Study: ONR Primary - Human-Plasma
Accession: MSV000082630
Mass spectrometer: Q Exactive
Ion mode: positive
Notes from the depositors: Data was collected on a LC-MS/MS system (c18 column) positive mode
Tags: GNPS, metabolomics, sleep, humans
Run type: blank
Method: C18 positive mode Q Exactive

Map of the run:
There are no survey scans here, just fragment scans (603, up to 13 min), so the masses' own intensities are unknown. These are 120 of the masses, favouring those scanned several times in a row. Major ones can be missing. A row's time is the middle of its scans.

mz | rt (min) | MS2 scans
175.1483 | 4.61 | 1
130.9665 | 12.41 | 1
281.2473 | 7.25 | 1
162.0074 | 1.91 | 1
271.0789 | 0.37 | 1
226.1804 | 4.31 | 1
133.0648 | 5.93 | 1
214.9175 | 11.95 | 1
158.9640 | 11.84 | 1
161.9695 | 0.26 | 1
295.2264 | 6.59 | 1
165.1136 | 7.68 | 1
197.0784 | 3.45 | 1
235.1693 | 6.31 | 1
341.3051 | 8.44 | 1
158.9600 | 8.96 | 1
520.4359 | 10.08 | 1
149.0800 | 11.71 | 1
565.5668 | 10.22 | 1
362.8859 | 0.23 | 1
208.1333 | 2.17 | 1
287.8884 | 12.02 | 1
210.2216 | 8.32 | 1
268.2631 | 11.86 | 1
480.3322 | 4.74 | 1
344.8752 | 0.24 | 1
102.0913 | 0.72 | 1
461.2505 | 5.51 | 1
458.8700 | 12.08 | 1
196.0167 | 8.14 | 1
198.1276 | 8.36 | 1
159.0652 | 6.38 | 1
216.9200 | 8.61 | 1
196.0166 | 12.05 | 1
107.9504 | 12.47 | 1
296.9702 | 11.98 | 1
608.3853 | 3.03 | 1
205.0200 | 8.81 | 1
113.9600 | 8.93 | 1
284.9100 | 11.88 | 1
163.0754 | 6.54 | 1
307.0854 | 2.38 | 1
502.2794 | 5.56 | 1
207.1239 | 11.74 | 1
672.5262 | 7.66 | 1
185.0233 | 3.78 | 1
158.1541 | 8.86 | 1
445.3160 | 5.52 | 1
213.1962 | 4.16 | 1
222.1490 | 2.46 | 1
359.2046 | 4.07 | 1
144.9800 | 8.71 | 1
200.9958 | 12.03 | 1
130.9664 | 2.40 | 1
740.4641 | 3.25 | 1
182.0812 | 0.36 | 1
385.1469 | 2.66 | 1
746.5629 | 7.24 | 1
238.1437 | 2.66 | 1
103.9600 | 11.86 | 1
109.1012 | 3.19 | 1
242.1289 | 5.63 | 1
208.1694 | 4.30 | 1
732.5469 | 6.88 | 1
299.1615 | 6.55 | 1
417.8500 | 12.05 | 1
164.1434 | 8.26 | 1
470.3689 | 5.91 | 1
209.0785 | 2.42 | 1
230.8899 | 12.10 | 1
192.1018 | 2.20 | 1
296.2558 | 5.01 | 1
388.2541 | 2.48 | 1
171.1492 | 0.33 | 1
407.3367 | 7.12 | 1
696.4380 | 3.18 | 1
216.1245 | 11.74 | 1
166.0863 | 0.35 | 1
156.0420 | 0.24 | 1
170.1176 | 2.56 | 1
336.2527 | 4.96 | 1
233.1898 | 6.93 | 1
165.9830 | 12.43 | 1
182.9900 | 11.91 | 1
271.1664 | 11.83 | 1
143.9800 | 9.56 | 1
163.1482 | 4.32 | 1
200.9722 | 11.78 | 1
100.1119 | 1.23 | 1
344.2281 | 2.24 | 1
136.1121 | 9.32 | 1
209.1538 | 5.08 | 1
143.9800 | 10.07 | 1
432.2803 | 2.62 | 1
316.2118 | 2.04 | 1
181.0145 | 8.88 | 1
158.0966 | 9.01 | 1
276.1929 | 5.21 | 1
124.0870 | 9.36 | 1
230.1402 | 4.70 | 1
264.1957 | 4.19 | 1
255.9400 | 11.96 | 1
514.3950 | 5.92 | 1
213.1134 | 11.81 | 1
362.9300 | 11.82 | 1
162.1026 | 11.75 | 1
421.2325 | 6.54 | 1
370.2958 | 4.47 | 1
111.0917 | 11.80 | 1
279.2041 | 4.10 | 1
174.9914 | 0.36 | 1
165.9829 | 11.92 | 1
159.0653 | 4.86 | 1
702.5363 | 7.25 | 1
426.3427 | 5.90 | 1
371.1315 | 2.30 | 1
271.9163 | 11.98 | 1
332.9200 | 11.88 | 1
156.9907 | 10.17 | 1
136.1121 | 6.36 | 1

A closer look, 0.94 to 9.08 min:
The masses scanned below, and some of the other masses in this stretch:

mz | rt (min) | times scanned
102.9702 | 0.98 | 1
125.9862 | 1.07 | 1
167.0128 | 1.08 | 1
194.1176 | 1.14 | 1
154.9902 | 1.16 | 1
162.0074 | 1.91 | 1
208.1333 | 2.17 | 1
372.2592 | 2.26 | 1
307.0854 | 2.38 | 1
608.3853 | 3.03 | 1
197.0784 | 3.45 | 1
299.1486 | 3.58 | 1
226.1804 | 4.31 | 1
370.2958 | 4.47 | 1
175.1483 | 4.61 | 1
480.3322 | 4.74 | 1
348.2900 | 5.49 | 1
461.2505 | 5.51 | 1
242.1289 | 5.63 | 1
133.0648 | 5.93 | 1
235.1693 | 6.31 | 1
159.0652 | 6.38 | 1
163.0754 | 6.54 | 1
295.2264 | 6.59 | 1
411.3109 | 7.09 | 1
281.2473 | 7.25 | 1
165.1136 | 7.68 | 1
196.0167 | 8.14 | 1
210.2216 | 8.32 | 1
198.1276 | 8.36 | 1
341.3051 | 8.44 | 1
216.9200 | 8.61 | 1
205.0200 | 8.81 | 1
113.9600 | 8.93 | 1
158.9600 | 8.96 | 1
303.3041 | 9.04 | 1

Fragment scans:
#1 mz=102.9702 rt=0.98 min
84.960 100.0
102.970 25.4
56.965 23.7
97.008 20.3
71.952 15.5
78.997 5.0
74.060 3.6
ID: Likely inorganic or metal-containing ion. (p = 0.80)

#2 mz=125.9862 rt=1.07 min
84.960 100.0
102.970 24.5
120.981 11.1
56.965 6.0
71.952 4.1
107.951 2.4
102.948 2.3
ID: Reads as calcium adduct ion (CaC3H4NO2+). (p = 0.65)

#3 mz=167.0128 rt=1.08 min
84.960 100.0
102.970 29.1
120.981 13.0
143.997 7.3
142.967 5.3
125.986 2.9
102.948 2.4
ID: Likely inorganic or metal-containing ion. (p = 0.80)

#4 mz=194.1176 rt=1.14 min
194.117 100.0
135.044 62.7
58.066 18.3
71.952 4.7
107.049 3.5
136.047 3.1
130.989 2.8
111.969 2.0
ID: [M]+ of C11H16NO2; a weak lead is (4-carboxyphenyl)methyl-trimethylazanium, C[N+](C)(C)Cc1ccc(C(=O)O)cc1 or something close to it. (p = 0.52).
Possible structures for C11H16NO2 [M]+ (probability):
- (4-carboxyphenyl)methyl-trimethylazanium, C[N+](C)(C)Cc1ccc(C(=O)O)cc1, p=39%
- (3-carboxyphenyl)methyl-trimethylazanium, C[N+](C)(C)Cc1cccc(C(=O)O)c1, p=6%
- not listed, p=55%
Fragment ions:
- m/z 58.066 C3H8N+
- m/z 107.049 C7H7O+
- m/z 135.044 C8H7O2+
- m/z 194.117 C11H16NO2+ precursor

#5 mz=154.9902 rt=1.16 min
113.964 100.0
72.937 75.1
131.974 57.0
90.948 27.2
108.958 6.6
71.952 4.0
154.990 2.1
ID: Likely inorganic or metal-containing ion. (p = 0.80)

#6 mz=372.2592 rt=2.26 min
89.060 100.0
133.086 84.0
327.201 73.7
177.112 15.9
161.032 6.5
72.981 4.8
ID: C16H38NO8+; most likely C16H34O8 as [M+NH4]+. No structure assigned. (p = 0.94).
Possible structures for C16H34O8 [M+NH4]+ (probability):
- CCOCCOCCOCCOCCOCCOCCOCCO, p=20%
- not listed, p=80%
Fragment ions:
- m/z 89.060 C4H9O2+
- m/z 133.086 C6H13O3+
- m/z 177.112 C8H17O4+
- m/z 327.201 C14H31O8+

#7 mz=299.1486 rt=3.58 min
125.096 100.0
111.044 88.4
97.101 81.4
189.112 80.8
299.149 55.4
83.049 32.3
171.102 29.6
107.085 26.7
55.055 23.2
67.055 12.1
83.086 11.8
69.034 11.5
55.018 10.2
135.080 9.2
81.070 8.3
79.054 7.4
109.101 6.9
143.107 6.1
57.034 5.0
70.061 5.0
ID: The ion is C15H23O6+. (p = 0.96).
Fragment ions:
- m/z 55.018 C3H3O+
- m/z 55.055 C4H7+
- m/z 57.034 C3H5O+
- m/z 67.055 C5H7+
- m/z 69.034 C4H5O+
- m/z 79.054 C6H7+
- m/z 81.070 C6H9+
- m/z 83.049 C5H7O+
- m/z 83.086 C6H11+
- m/z 97.101 C7H13+
- m/z 107.085 C8H11+
- m/z 109.101 C8H13+
- m/z 111.044 C6H7O2+
- m/z 125.096 C8H13O+
- m/z 135.080 C9H11O+
- m/z 143.107 C8H15O2+
- m/z 171.102 C9H15O3+
- m/z 189.112 C9H17O4+
- m/z 299.149 C15H23O6+ precursor

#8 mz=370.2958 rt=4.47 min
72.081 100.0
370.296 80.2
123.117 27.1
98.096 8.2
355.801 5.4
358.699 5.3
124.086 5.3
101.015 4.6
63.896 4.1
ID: The ion is C21H40NO4+. (p = 1.00).
Fragment ions:
- m/z 72.081 C4H10N+
- m/z 98.096 C6H12N+
- m/z 123.117 C9H15+
- m/z 370.296 C21H40NO4+ precursor

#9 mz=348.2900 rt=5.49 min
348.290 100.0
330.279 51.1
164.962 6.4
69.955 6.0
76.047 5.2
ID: The ion is C22H38NO2+. (p = 0.99).
Fragment ions:
- m/z 330.279 C22H36NO+
- m/z 348.290 C22H38NO2+ precursor

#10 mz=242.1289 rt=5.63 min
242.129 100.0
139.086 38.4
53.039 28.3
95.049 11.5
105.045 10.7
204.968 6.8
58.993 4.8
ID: C14H16N3O+; most likely C14H15N3O as [M+H]+. No structure assigned. (p = 0.81).
Fragment ions:
- m/z 53.039 C4H5+
- m/z 95.049 C6H7O+
- m/z 105.045 C6H5N2+
- m/z 139.086 C7H11N2O+
- m/z 242.129 C14H16N3O+ precursor

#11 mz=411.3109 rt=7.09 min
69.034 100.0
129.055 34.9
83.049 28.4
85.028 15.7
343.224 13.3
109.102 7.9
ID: Ion formula probably C24H43O5+. (p = 0.80).
Possible structures (probability):
- CCCCCCCCC=CCCCCCCCC(=O)OC1COC2C(O)COC12 as [M+H]+, p=42%
- Sorbitan monooleate, CCCCCCCCC=CCCCCCCCC(=O)OCC(O)C1OCC(O)C1O as [M+H-H2O]+, p=12%
- not listed, p=46%
Fragment ions:
- m/z 69.034 C4H5O+
- m/z 83.049 C5H7O+
- m/z 85.028 C4H5O2+
- m/z 109.102 C8H13+
- m/z 129.055 C6H9O3+

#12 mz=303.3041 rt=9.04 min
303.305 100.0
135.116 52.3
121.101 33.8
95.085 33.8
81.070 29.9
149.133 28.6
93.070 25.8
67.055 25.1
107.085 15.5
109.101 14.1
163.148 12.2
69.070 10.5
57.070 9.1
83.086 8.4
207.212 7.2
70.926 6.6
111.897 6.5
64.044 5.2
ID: The ion is C22H39+. May be an in-source fragment. (p = 0.98).
Fragment ions:
- m/z 57.070 C4H9+
- m/z 67.055 C5H7+
- m/z 69.070 C5H9+
- m/z 81.070 C6H9+
- m/z 83.086 C6H11+
- m/z 93.070 C7H9+
- m/z 95.085 C7H11+
- m/z 107.085 C8H11+
- m/z 109.101 C8H13+
- m/z 121.101 C9H13+
- m/z 135.116 C10H15+
- m/z 149.133 C11H17+
- m/z 163.148 C12H19+
- m/z 303.305 C22H39+ precursor

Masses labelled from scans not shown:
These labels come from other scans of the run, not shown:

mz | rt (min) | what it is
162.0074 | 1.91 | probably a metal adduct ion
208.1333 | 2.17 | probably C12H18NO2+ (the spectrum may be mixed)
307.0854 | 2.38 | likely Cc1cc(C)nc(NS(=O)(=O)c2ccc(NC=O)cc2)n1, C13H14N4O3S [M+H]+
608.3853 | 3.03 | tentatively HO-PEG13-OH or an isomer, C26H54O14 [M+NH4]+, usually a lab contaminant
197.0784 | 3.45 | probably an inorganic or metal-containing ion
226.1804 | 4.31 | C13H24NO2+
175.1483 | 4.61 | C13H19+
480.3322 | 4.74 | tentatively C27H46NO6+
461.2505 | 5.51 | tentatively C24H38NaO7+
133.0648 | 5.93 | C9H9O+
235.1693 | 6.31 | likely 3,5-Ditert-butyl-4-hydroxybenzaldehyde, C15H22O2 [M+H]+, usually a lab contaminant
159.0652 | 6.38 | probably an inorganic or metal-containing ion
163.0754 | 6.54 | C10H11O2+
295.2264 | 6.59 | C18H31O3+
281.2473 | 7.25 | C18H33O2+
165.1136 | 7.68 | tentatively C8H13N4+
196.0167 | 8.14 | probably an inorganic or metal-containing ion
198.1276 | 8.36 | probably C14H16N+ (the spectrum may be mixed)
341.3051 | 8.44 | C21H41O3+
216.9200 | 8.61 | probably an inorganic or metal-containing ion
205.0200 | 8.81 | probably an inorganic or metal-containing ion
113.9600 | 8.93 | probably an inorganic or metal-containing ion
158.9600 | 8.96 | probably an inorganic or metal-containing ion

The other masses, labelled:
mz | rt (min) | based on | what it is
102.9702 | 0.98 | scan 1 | probably an inorganic or metal-containing ion
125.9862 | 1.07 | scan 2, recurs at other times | probably a calcium adduct ion (perhaps background, or a peak's tail)
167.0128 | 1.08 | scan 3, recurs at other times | probably an inorganic or metal-containing ion (perhaps background, or a peak's tail)
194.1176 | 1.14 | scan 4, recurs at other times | tentatively (4-carboxyphenyl)methyl-trimethylazanium or an isomer, C11H16NO2 [M]+, usually a lab contaminant (perhaps background, or a peak's tail)
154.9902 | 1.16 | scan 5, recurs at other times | probably an inorganic or metal-containing ion (perhaps background, or a peak's tail)
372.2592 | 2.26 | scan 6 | probably C16H34O8 [M+NH4]+
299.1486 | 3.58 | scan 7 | C15H23O6+
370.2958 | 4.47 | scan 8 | C21H40NO4+
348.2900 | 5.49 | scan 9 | C22H38NO2+
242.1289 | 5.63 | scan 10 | probably C14H15N3O [M+H]+
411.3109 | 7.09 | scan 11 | tentatively C24H43O5+
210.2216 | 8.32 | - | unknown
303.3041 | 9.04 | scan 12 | C22H39+